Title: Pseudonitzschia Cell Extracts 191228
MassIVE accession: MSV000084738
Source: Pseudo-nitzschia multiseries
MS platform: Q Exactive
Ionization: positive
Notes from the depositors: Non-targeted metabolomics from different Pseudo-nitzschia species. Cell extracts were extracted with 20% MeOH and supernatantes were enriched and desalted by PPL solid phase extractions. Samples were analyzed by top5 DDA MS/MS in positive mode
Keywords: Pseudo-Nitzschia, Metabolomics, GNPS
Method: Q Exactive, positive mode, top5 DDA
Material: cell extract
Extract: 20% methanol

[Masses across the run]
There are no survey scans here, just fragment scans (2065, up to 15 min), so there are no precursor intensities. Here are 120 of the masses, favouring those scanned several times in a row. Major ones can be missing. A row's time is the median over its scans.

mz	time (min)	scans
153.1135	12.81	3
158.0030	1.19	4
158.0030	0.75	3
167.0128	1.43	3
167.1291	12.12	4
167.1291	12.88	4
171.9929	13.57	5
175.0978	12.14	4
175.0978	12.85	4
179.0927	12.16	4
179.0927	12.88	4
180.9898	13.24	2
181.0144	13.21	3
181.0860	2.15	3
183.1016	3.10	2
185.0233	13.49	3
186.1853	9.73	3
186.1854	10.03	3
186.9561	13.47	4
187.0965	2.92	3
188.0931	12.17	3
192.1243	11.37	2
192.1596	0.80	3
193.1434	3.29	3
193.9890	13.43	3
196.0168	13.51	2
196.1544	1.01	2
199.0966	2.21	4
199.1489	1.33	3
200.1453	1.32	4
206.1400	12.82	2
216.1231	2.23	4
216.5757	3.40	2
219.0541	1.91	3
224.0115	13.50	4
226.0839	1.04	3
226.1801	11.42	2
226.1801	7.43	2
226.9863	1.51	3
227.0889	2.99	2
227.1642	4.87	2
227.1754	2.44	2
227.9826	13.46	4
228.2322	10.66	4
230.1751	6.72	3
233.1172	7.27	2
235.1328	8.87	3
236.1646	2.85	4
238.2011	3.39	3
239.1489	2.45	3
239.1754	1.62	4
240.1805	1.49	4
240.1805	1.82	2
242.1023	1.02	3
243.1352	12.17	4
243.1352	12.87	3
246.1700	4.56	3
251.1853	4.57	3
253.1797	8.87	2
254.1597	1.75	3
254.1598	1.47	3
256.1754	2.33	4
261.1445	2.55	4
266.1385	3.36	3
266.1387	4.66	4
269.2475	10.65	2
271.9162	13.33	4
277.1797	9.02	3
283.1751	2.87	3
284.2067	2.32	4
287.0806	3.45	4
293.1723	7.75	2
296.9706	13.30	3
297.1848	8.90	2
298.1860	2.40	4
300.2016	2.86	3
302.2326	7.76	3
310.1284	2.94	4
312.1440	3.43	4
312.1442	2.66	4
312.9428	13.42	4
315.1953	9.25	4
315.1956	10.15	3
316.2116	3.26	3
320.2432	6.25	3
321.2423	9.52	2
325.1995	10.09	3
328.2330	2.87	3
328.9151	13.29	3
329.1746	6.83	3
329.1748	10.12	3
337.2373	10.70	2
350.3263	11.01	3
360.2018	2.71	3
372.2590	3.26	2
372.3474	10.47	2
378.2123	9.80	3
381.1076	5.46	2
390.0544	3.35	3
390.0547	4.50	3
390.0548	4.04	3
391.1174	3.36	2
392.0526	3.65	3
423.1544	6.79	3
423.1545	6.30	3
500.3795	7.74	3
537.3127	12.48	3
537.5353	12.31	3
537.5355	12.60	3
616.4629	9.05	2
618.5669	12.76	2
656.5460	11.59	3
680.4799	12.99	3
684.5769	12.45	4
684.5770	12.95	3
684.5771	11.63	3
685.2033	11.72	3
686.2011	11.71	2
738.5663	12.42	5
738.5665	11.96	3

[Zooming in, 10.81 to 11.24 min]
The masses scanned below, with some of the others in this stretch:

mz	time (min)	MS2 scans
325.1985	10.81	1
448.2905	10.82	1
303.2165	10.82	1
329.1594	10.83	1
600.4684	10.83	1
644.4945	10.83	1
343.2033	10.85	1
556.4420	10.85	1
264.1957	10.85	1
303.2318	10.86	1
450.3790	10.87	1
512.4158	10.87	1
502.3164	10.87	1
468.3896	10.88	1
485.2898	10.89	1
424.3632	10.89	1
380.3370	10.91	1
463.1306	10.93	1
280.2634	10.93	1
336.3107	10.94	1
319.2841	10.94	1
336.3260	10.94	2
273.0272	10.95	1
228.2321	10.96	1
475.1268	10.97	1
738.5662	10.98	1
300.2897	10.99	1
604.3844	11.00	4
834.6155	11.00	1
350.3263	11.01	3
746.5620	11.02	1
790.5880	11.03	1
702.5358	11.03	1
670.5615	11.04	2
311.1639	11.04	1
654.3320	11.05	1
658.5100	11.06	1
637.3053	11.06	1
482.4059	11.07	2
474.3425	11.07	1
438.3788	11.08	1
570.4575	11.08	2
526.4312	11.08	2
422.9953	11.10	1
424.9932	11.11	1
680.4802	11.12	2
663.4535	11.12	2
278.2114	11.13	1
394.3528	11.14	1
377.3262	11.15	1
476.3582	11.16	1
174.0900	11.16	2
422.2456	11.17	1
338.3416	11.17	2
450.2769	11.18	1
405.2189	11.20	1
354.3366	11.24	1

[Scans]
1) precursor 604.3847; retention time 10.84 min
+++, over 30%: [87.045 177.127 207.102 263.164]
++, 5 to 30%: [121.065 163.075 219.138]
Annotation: [M+NH4]+ of C34H50O8, probably Cc1cc(CCC(=O)OCCOCCOCCOC(=O)CCc2cc(C)c(O)c(C(C)(C)C)c2)cc(C(C)(C)C)c1O. Class: Benzene and substituted derivatives.
Chance of each structure for C34H50O8 [M+NH4]+: 0.85 Cc1cc(CCC(=O)OCCOCCOCCOC(=O)CCc2cc(C)c(O)c(C(C)(C)C)c2)cc(C(C)(C)C)c1O | 0.15 none of these
Annotated peaks: 87.045 C4H7O2+ | 121.065 C8H9O+ | 163.075 C10H11O2+ | 177.127 C12H17O+ | 207.102 C12H15O3+ | 219.138 C14H19O2+ | 263.164 C16H23O3+

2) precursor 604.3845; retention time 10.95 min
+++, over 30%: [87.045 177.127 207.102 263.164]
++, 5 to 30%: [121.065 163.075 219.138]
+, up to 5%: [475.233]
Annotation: [M+NH4]+ of C34H50O8, probably Cc1cc(CCC(=O)OCCOCCOCCOC(=O)CCc2cc(C)c(O)c(C(C)(C)C)c2)cc(C(C)(C)C)c1O. Class: Benzene and substituted derivatives.
Chance of each structure for C34H50O8 [M+NH4]+: 0.85 Cc1cc(CCC(=O)OCCOCCOCCOC(=O)CCc2cc(C)c(O)c(C(C)(C)C)c2)cc(C(C)(C)C)c1O | 0.15 none of these
Annotated peaks: 87.045 C4H7O2+ | 121.065 C8H9O+ | 163.075 C10H11O2+ | 177.127 C12H17O+ | 207.102 C12H15O3+ | 219.138 C14H19O2+ | 263.164 C16H23O3+

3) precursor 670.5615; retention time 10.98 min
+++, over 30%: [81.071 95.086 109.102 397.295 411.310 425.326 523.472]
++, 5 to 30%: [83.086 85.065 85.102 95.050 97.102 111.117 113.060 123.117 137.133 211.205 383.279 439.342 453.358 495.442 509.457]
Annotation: Ion formula C39H76NO7+; adduct and structure open. Class: Glycerolipids.
Annotated peaks: 81.071 C6H9+ | 83.086 C6H11+ | 85.065 C5H9O+ | 85.102 C6H13+ | 95.050 C6H7O+ | 95.086 C7H11+ | 97.102 C7H13+ | 109.102 C8H13+ | 111.117 C8H15+ | 113.060 C6H9O2+ | 123.117 C9H15+ | 137.133 C10H17+ | 211.205 C14H27O+ | 383.279 C22H39O5+ | 397.295 C23H41O5+ | 439.342 C26H47O5+ | 453.358 C27H49O5+ | 495.442 C31H59O4+ | 509.457 C32H61O4+ | 523.472 C33H63O4+

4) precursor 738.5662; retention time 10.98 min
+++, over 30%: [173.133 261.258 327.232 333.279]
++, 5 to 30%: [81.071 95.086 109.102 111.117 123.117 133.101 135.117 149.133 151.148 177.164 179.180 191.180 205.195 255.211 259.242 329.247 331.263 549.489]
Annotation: C46H76NO6+; most likely C46H72O6 as [M+NH4]+. No structure assigned.
Chance of each structure for C46H72O6 [M+NH4]+: 0.13 CC(C)c1ccc2c(c1)CCC1C(C)(C(=O)OCCOCCOCCOC(=O)C3(C)CCCC4(C)C5CCC(C(C)C)CC5CCC34)CCCC21C (in silico) | 0.87 none of these
Annotated peaks: 81.071 C6H9+ | 95.086 C7H11+ | 109.102 C8H13+ | 111.117 C8H15+ | 123.117 C9H15+ | 133.101 C10H13+ | 135.117 C10H15+ | 149.133 C11H17+ | 151.148 C11H19+ | 173.133 C13H17+ | 177.164 C13H21+ | 179.180 C13H23+ | 191.180 C14H23+ | 205.195 C15H25+ | 255.211 C19H27+ | 259.242 C19H31+ | 261.258 C19H33+ | 327.232 C22H31O2+ | 331.263 C22H35O2+ | 549.489 C35H65O4+

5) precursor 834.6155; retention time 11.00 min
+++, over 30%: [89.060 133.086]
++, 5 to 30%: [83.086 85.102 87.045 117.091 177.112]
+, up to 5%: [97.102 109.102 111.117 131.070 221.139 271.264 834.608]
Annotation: [M+NH4]+ of C41H84O15; a weak lead is CCCCCCCCCCCCCOCCOCCOCCOCCOCCOCCOCCOCCOCCOCCOCCOCCOCCOCCO or something close to it. Class: Organooxygen compounds.
Chance of each structure for C41H84O15 [M+NH4]+: 0.37 CCCCCCCCCCCCCOCCOCCOCCOCCOCCOCCOCCOCCOCCOCCOCCOCCOCCOCCO | 0.05 CC(C)CCCCCCCCCCOCCOCCOCCOCCOCCOCCOCCOCCOCCOCCOCCOCCOCCOCCO | 0.58 none of these
Annotated peaks: 83.086 C6H11+ | 85.102 C6H13+ | 87.045 C4H7O2+ | 89.060 C4H9O2+ | 97.102 C7H13+ | 117.091 C6H13O2+ | 131.070 C6H11O3+ | 133.086 C6H13O3+ | 177.112 C8H17O4+ | 834.608 precursor

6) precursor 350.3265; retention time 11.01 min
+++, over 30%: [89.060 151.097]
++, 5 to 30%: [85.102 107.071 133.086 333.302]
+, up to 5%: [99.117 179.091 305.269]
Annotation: [M+NH4]+ of C19H40O4; a weak lead is 2-[2-(2-tridecoxyethoxy)ethoxy]ethanol, CCCCCCCCCCCCCOCCOCCOCCO or something close to it. Class: Organooxygen compounds.
Annotated peaks: 85.102 C6H13+ | 107.071 C4H11O3+ | 151.097 C6H15O4+

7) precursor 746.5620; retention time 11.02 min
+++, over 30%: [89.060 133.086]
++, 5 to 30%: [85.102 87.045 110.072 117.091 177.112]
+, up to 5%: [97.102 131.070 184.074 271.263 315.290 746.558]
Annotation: [M+NH4]+ of C37H76O13; a weak lead is CCCCCCCCCCCCCOCCOCCOCCOCCOCCOCCOCCOCCOCCOCCOCCOCCO or something close to it.
Chance of each structure for C37H76O13 [M+NH4]+: 0.37 CCCCCCCCCCCCCOCCOCCOCCOCCOCCOCCOCCOCCOCCOCCOCCOCCO | 0.04 CC(C)CCCCCCCCCCOCCOCCOCCOCCOCCOCCOCCOCCOCCOCCOCCOCCO | 0.59 none of these
Annotated peaks: 85.102 C6H13+ | 87.045 C4H7O2+ | 89.060 C4H9O2+ | 117.091 C6H13O2+ | 133.086 C6H13O3+ | 177.112 C8H17O4+ | 746.558 precursor

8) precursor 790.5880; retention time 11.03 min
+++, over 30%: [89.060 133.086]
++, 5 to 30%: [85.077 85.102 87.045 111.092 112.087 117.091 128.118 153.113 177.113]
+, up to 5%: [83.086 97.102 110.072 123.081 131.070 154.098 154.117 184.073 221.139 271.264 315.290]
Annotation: C39H84NO14+; most likely C39H80O14 as [M+NH4]+. No structure assigned.
Chance of each structure for C39H80O14 [M+NH4]+: 0.45 CCCCCCCCCCCCCOCCOCCOCCOCCOCCOCCOCCOCCOCCOCCOCCOCCOCCO | 0.05 CC(C)CCCCCCCCCCOCCOCCOCCOCCOCCOCCOCCOCCOCCOCCOCCOCCOCCO | 0.50 none of these
Annotated peaks: 85.102 C6H13+ | 87.045 C4H7O2+ | 89.060 C4H9O2+ | 97.102 C7H13+ | 117.091 C6H13O2+ | 133.086 C6H13O3+ | 177.113 C8H17O4+ | 271.264 C17H35O2+

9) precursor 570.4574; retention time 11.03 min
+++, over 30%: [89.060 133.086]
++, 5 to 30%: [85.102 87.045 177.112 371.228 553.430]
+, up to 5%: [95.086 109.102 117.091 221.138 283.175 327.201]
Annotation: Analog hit: Polidocanol | CCCCCCCCCCCCOCCOCCOCCOCCOCCOCCOCCOCCOCCO | [M+NH4]+ | delta -30.0106 | -CH2O. So [M+NH4]+ of C29H60O9. The scaffold is a hypothesis.
Annotated peaks: 85.102 C6H13+ | 87.045 C4H7O2+ | 89.060 C4H9O2+ | 117.091 C6H13O2+ | 133.086 C6H13O3+ | 177.112 C8H17O4+ | 221.138 C10H21O5+ | 371.228 C16H35O9+

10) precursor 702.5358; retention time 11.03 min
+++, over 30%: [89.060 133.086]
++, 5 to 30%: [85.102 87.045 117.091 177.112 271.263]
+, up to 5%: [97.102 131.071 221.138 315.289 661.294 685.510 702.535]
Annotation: C35H76NO12+; most likely C35H72O12 as [M+NH4]+. No structure assigned. Class: Organooxygen compounds.
Annotated peaks: 85.102 C6H13+ | 87.045 C4H7O2+ | 89.060 C4H9O2+ | 97.102 C7H13+ | 117.091 C6H13O2+ | 133.086 C6H13O3+ | 177.112 C8H17O4+ | 702.535 precursor

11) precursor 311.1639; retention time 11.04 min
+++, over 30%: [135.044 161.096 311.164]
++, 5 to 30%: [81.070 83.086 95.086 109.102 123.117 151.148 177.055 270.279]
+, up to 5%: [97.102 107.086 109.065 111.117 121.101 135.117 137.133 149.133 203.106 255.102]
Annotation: Level 3: C20H22O3 | [M+H]+ | Avobenzone or isomer | COc1ccc(C(=O)CC(=O)c2ccc(C(C)(C)C)cc2)cc1. Class: Phenylpropanoids and polyketides > Linear 1,3-diarylpropanoids.
Annotated peaks: 95.086 C7H11+ | 97.102 C7H13+ | 109.102 C8H13+ | 111.117 C8H15+ | 121.101 C9H13+ | 123.117 C9H15+ | 135.044 C8H7O2+ | 135.117 C10H15+ | 137.133 C10H17+ | 149.133 C11H17+ | 161.096 C11H13O+ | 177.055 C10H9O3+ | 203.106 C13H15O2+ | 255.102 C16H15O3+ | 311.164 precursor

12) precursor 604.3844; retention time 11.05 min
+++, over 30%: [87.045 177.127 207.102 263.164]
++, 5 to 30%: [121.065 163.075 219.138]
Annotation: [M+NH4]+ of C34H50O8, probably Cc1cc(CCC(=O)OCCOCCOCCOC(=O)CCc2cc(C)c(O)c(C(C)(C)C)c2)cc(C(C)(C)C)c1O. Class: Benzene and substituted derivatives.
Chance of each structure for C34H50O8 [M+NH4]+: 0.85 Cc1cc(CCC(=O)OCCOCCOCCOC(=O)CCc2cc(C)c(O)c(C(C)(C)C)c2)cc(C(C)(C)C)c1O | 0.15 none of these
Annotated peaks: 87.045 C4H7O2+ | 121.065 C8H9O+ | 163.075 C10H11O2+ | 177.127 C12H17O+ | 207.102 C12H15O3+ | 219.138 C14H19O2+ | 263.164 C16H23O3+

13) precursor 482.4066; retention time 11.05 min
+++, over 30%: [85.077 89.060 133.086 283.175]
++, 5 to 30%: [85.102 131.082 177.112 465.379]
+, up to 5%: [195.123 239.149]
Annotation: C25H56NO7+; most likely C25H52O7 as [M+NH4]+. No structure assigned. Class: Organooxygen compounds.
Annotated peaks: 85.102 C6H13+ | 195.123 C8H19O5+ | 283.175 C12H27O7+ | 465.379 C25H53O7+

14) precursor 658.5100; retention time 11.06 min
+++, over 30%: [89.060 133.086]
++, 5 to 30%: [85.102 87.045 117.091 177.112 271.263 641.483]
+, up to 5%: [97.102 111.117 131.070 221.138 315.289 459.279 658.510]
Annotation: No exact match. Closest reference: Polidocanol, CCCCCCCCCCCCOCCOCCOCCOCCOCCOCCOCCOCCOCCO ([M+NH4]+ 600.4681), shifted by +58.0419 (+C3H6O). Formula C33H68O11, [M+NH4]+. The formula is firmer than the structure.
Annotated peaks: 85.102 C6H13+ | 87.045 C4H7O2+ | 89.060 C4H9O2+ | 97.102 C7H13+ | 111.117 C8H15+ | 117.091 C6H13O2+ | 131.070 C6H11O3+ | 133.086 C6H13O3+ | 177.112 C8H17O4+ | 221.138 C10H21O5+ | 271.263 C17H35O2+ | 315.289 C19H39O3+ | 658.510 precursor

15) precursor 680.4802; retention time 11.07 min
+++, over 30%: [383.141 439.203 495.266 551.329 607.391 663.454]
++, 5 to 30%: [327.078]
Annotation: [M+NH4]+ of C42H63O4P: Tris(2,4-di-tert-butylphenyl)phosphate, CC(C)(C)c1ccc(OP(=O)(Oc2ccc(C(C)(C)C)cc2C(C)(C)C)Oc2ccc(C(C)(C)C)cc2C(C)(C)C)c(C(C)(C)C)c1, or an isomer much like it. Class: Organic phosphoric acids and derivatives.
Chance of each structure for C42H63O4P [M+NH4]+: 0.42 Tris(2,4-di-tert-butylphenyl)phosphate, CC(C)(C)c1ccc(OP(=O)(Oc2ccc(C(C)(C)C)cc2C(C)(C)C)Oc2ccc(C(C)(C)C)cc2C(C)(C)C)c(C(C)(C)C)c1 | 0.58 none of these
Annotated peaks: 439.203 C26H32O4P+ | 495.266 C30H40O4P+ | 551.329 C34H48O4P+ | 607.391 C38H56O4P+ | 663.454 C42H64O4P+

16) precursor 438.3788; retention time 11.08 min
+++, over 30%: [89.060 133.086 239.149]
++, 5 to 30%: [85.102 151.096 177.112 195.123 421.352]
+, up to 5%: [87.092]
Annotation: C23H52NO6+; most likely C23H48O6 as [M+NH4]+. No structure assigned. Class: Organooxygen compounds.
Annotated peaks: 85.102 C6H13+ | 151.096 C6H15O4+ | 195.123 C8H19O5+ | 239.149 C10H23O6+ | 421.352 C23H49O6+

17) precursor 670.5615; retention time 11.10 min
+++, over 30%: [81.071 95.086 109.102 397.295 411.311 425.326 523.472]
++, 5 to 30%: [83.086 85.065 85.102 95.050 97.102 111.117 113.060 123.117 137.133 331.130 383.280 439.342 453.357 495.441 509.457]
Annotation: Ion formula probably C39H76NO7+.
Annotated peaks: 81.071 C6H9+ | 83.086 C6H11+ | 85.065 C5H9O+ | 85.102 C6H13+ | 95.050 C6H7O+ | 95.086 C7H11+ | 97.102 C7H13+ | 109.102 C8H13+ | 111.117 C8H15+ | 113.060 C6H9O2+ | 123.117 C9H15+ | 137.133 C10H17+ | 383.280 C22H39O5+ | 397.295 C23H41O5+ | 411.311 C24H43O5+ | 439.342 C26H47O5+ | 495.441 C31H59O4+ | 509.457 C32H61O4+ | 523.472 C33H63O4+

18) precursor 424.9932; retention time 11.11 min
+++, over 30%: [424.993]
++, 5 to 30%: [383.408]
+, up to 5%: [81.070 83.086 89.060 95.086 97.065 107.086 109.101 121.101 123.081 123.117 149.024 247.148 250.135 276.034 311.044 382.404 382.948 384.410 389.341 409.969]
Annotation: Small ions: 123.117 C9H15+, 123.081 C8H11O+, 121.101 C9H13+, 109.101 C8H13+, 107.086 C8H11+, 97.065 C6H9O+, 95.086 C7H11+, 89.060 C4H9O2+, 83.086 C6H11+, 81.070 C6H9+.

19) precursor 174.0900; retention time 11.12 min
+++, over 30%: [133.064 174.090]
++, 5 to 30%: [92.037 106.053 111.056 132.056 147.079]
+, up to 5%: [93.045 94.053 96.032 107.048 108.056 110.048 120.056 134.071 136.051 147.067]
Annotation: Losses from the precursor: HCN to 147.079. Small ions: 147.067 C7H7N4+, 134.071 C7H8N3+, 132.056 C7H6N3+.

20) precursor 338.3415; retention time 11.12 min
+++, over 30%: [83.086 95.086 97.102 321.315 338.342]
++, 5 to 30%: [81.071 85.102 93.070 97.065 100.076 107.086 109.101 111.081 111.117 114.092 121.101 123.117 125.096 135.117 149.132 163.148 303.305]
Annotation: C22H44NO+; most likely C22H43NO as [M+H]+. No structure assigned. Class: Fatty Acyls.
Annotated peaks: 81.071 C6H9+ | 83.086 C6H11+ | 85.102 C6H13+ | 93.070 C7H9+ | 95.086 C7H11+ | 97.065 C6H9O+ | 97.102 C7H13+ | 100.076 C5H10NO+ | 107.086 C8H11+ | 109.101 C8H13+ | 111.081 C7H11O+ | 111.117 C8H15+ | 114.092 C6H12NO+ | 121.101 C9H13+ | 123.117 C9H15+ | 125.096 C8H13O+ | 135.117 C10H15+ | 149.132 C11H17+ | 163.148 C12H19+ | 303.305 C22H39+ | 321.315 C22H41O+ | 338.342 precursor

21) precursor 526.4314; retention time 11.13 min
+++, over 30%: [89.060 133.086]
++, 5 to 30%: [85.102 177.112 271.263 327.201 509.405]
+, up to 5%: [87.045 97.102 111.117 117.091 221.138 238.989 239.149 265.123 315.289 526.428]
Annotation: C27H60NO8+; most likely C27H56O8 as [M+NH4]+. No structure assigned. Class: Organooxygen compounds.
Chance of each structure for C27H56O8 [M+NH4]+: 0.19 CCCCCCCCCCCCCOCCOCCOCCOCCOCCOCCOCCO | 0.10 CCCCCCCCCCCC(C)OCCOCCOCCOCCOCCOCCOCCO (in silico) | 0.71 none of these
Annotated peaks: 85.102 C6H13+ | 117.091 C6H13O2+ | 271.263 C17H35O2+ | 327.201 C14H31O8+ | 509.405 C27H57O8+ | 526.428 precursor

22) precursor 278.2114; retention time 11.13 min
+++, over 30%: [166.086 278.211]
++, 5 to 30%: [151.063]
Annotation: 2-Ethylhexyl 4-(dimethylamino)benzoate, CCCCC(CC)COC(=O)c1ccc(N(C)C)cc1; C17H27NO2, [M+H]+. No standard was run. Class: Benzene and substituted derivatives.
Chance of each structure for C17H27NO2 [M+H]+: 0.93 2-Ethylhexyl 4-(dimethylamino)benzoate, CCCCC(CC)COC(=O)c1ccc(N(C)C)cc1 | 0.07 none of these
Annotated peaks: 151.063 C8H9NO2+• | 166.086 C9H12NO2+ | 278.211 precursor

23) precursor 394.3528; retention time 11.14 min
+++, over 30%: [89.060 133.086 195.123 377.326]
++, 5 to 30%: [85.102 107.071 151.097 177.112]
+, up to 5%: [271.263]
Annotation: C21H48NO5+; most likely C21H44O5 as [M+NH4]+. No structure assigned. Class: Organooxygen compounds.
Chance of each structure for C21H44O5 [M+NH4]+: 0.13 2-[2-[2-(2-tridecoxyethoxy)ethoxy]ethoxy]ethanol, CCCCCCCCCCCCCOCCOCCOCCOCCO | 0.06 2-[2-[2-(2-tridecan-7-yloxyethoxy)ethoxy]ethoxy]ethanol, CCCCCCC(CCCCCC)OCCOCCOCCOCCO | 0.04 CCCCCCCCCCCC(C)OCCOCCOCCOCCO (in silico) | 0.77 none of these
Annotated peaks: 85.102 C6H13+ | 107.071 C4H11O3+ | 151.097 C6H15O4+ | 195.123 C8H19O5+ | 377.326 C21H45O5+

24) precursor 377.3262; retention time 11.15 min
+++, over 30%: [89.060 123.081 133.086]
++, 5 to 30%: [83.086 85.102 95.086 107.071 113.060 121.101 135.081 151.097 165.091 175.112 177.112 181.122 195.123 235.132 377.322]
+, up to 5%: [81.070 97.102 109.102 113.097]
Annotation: Elutes with scan 23, and the two masses fit one molecule, C21H44O5, as [M+NH4]+ there and [M+H]+ here. [M+H]+ of C21H44O5; a weak lead is 2-[2-[2-(2-tridecoxyethoxy)ethoxy]ethoxy]ethanol, CCCCCCCCCCCCCOCCOCCOCCOCCO or something close to it. Class: Organooxygen compounds.
Annotated peaks: 83.086 C6H11+ | 85.102 C6H13+ | 95.086 C7H11+ | 97.102 C7H13+ | 107.071 C4H11O3+ | 113.060 C6H9O2+ | 121.101 C9H13+ | 123.081 C8H11O+ | 135.081 C9H11O+ | 151.097 C6H15O4+ | 181.122 C11H17O2+ | 195.123 C8H19O5+

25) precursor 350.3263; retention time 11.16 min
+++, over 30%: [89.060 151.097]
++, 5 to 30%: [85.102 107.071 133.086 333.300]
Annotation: [M+NH4]+ of C19H40O4; a weak lead is 2-[2-(2-tridecoxyethoxy)ethoxy]ethanol, CCCCCCCCCCCCCOCCOCCOCCO or something close to it. Class: Organooxygen compounds.
Annotated peaks: 85.102 C6H13+ | 107.071 C4H11O3+ | 151.097 C6H15O4+ | 333.300 C19H41O4+

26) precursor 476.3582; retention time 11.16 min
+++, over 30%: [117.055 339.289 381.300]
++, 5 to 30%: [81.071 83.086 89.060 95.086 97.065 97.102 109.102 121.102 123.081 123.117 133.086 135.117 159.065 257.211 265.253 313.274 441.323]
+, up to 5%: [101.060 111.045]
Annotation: C25H50NO7+; most likely C25H46O7 as [M+NH4]+. No structure assigned.
Chance of each structure for C25H46O7 [M+NH4]+: 0.09 CCCCCCCCCCCCCCCC(CC(=O)OC(CO)COC(C)=O)OC(C)=O | 0.91 none of these
Annotated peaks: 81.071 C6H9+ | 83.086 C6H11+ | 95.086 C7H11+ | 97.065 C6H9O+ | 97.102 C7H13+ | 101.060 C5H9O2+ | 109.102 C8H13+ | 111.045 C6H7O2+ | 117.055 C5H9O3+ | 121.102 C9H13+ | 123.081 C8H11O+ | 123.117 C9H15+ | 135.117 C10H15+ | 159.065 C7H11O4+ | 265.253 C18H33O+ | 339.289 C21H39O3+ | 381.300 C23H41O4+ | 441.323 C25H45O6+

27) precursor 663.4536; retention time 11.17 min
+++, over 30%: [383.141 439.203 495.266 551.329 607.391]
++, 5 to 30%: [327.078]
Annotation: Appears at about the same time as scan 15, and together they fit one molecule, C42H63O4P, as [M+NH4]+ there and [M+H]+ here. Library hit: Tris(2,4-di-tert-butylphenyl)phosphate; C42H63O4P; [M+H]+; CC(C)(C)c1ccc(OP(=O)(Oc2ccc(C(C)(C)C)cc2C(C)(C)C)Oc2ccc(C(C)(C)C)cc2C(C)(C)C)c(C(C)(C)C)c1. Regioisomers cannot be ruled out by MS2. (Organic acids and derivatives > Organic phosphoric acids and derivatives).
Annotated peaks: 383.141 C22H24O4P+ | 439.203 C26H32O4P+ | 495.266 C30H40O4P+ | 551.329 C34H48O4P+ | 607.391 C38H56O4P+

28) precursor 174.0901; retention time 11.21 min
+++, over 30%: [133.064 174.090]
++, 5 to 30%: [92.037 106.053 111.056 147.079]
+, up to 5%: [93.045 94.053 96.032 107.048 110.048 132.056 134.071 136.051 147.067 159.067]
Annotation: Losses from the precursor: HCN to 147.079. Small ions: 147.067 C7H7N4+, 134.071 C7H8N3+, 132.056 C7H6N3+.

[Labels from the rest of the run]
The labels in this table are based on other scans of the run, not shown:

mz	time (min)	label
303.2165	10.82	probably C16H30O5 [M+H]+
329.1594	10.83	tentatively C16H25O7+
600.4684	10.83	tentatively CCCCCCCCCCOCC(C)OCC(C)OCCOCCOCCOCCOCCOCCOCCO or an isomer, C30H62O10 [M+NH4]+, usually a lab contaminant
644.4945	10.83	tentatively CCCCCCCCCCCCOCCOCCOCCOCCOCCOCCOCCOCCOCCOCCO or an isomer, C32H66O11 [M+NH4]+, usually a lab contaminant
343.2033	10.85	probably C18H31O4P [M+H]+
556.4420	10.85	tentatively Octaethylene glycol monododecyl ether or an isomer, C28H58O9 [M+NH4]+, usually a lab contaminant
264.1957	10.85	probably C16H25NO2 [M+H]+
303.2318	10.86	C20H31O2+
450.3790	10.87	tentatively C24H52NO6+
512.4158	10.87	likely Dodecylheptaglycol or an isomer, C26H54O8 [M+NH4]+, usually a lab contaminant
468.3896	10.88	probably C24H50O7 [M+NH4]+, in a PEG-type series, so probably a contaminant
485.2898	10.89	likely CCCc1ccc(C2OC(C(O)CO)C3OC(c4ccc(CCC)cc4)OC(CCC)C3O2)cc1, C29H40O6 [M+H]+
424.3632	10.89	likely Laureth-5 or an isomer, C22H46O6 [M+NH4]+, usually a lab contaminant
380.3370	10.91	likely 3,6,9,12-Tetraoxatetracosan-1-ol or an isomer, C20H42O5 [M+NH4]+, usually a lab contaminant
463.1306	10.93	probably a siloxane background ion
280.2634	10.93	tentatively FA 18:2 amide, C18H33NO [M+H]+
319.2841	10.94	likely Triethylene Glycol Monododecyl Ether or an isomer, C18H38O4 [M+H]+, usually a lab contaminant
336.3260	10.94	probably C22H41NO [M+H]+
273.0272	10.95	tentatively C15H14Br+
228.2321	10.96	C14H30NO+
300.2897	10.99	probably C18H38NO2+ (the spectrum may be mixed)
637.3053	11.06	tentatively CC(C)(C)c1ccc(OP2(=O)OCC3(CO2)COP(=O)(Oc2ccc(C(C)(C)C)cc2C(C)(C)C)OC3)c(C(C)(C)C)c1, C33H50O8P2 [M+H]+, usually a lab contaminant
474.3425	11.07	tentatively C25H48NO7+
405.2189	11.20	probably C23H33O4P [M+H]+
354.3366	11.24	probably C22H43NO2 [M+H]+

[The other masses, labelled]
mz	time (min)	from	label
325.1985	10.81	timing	probably [M+Na]+ of the molecule that gives 303.2165 (C16H30O5)
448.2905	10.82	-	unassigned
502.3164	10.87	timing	probably [M+NH4]+ of the molecule that gives 485.2898 (C29H40O6)
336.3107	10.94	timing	probably [M+NH4]+ of the molecule that gives 319.2841 (likely Triethylene Glycol Monododecyl Ether or an isomer), usually a lab contaminant
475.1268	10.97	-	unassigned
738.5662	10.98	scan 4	probably C46H72O6 [M+NH4]+
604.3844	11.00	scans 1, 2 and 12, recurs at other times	likely Cc1cc(CCC(=O)OCCOCCOCCOC(=O)CCc2cc(C)c(O)c(C(C)(C)C)c2)cc(C(C)(C)C)c1O, C34H50O8 [M+NH4]+, usually a lab contaminant (perhaps background, or a peak's tail)
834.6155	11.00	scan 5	tentatively CCCCCCCCCCCCCOCCOCCOCCOCCOCCOCCOCCOCCOCCOCCOCCOCCOCCOCCO or an isomer, C41H84O15 [M+NH4]+, usually a lab contaminant
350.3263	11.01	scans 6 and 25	tentatively 2-[2-(2-tridecoxyethoxy)ethoxy]ethanol or an isomer, C19H40O4 [M+NH4]+, usually a lab contaminant
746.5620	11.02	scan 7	tentatively CCCCCCCCCCCCCOCCOCCOCCOCCOCCOCCOCCOCCOCCOCCOCCOCCO or an isomer, C37H76O13 [M+NH4]+, usually a lab contaminant
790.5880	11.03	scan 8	probably C39H80O14 [M+NH4]+
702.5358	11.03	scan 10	probably C35H72O12 [M+NH4]+
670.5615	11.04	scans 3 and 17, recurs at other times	C39H76NO7+ (perhaps background, or a peak's tail)
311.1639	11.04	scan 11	tentatively Avobenzone or an isomer, C20H22O3 [M+H]+
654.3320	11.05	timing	probably [M+NH4]+ of the molecule that gives 637.3053 (C33H50O8P2), usually a lab contaminant
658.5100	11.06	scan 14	probably C33H68O11 [M+NH4]+
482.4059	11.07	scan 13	probably C25H52O7 [M+NH4]+, in a PEG-type series, so probably a contaminant
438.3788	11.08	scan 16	probably C23H48O6 [M+NH4]+, in a PEG-type series, so probably a contaminant
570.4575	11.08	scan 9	probably C29H60O9 [M+NH4]+, in a PEG-type series, so probably a contaminant
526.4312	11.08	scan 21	probably C27H56O8 [M+NH4]+, in a PEG-type series, so probably a contaminant
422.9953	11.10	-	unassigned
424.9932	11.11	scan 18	unassigned
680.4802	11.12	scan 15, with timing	probably [M+NH4]+ of the molecule that gives 663.4535 (putatively Tris(2,4-di-tert-butylphenyl)phosphate), usually a lab contaminant
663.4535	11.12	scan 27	putatively Tris(2,4-di-tert-butylphenyl)phosphate, C42H63O4P [M+H]+, usually a lab contaminant
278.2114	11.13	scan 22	2-Ethylhexyl 4-(dimethylamino)benzoate, C17H27NO2 [M+H]+
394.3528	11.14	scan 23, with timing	probably [M+NH4]+ of the molecule that gives 377.3262 (C21H44O5), usually a lab contaminant
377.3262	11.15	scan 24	tentatively 2-[2-[2-(2-tridecoxyethoxy)ethoxy]ethoxy]ethanol or an isomer, C21H44O5 [M+H]+, usually a lab contaminant
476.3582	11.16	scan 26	probably C25H46O7 [M+NH4]+
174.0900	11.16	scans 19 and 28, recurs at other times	unassigned (perhaps background, or a peak's tail)
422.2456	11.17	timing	probably [M+NH4]+ of the molecule that gives 405.2189 (C23H33O4P)
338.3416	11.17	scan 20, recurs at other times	probably C22H43NO [M+H]+ (perhaps background, or a peak's tail)
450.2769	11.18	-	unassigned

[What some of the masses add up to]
- At 10.82 min, 2 masses probably come from one molecule, C16H30O5: 303.2165 [M+H]+ and 325.1985 [M+Na]+.
- At 10.89 min, 2 masses probably come from one molecule, likely CCCc1ccc(C2OC(C(O)CO)C3OC(c4ccc(CCC)cc4)OC(CCC)C3O2)cc1 (C29H40O6): 485.2898 [M+H]+ and 502.3164 [M+NH4]+.
- At 10.94 min, 2 masses probably come from one molecule, likely Triethylene Glycol Monododecyl Ether or an isomer (C18H38O4), usually a lab contaminant: 319.2841 [M+H]+ and 336.3107 [M+NH4]+.
- At 11.06 min, 2 masses probably come from one molecule, tentatively CC(C)(C)c1ccc(OP2(=O)OCC3(CO2)COP(=O)(Oc2ccc(C(C)(C)C)cc2C(C)(C)C)OC3)c(C(C)(C)C)c1 (C33H50O8P2), usually a lab contaminant: 637.3053 [M+H]+ and 654.3320 [M+NH4]+.
- At 11.12 min, 2 masses probably come from one molecule, putatively Tris(2,4-di-tert-butylphenyl)phosphate (C42H63O4P), usually a lab contaminant: 663.4535 [M+H]+ and 680.4802 [M+NH4]+.
- At 11.15 min, 2 masses probably come from one molecule, tentatively 2-[2-[2-(2-tridecoxyethoxy)ethoxy]ethoxy]ethanol or an isomer (C21H44O5), usually a lab contaminant: 377.3262 [M+H]+ and 394.3528 [M+NH4]+.
- At 11.20 min, 2 masses probably come from one molecule, C23H33O4P: 405.2189 [M+H]+ and 422.2456 [M+NH4]+.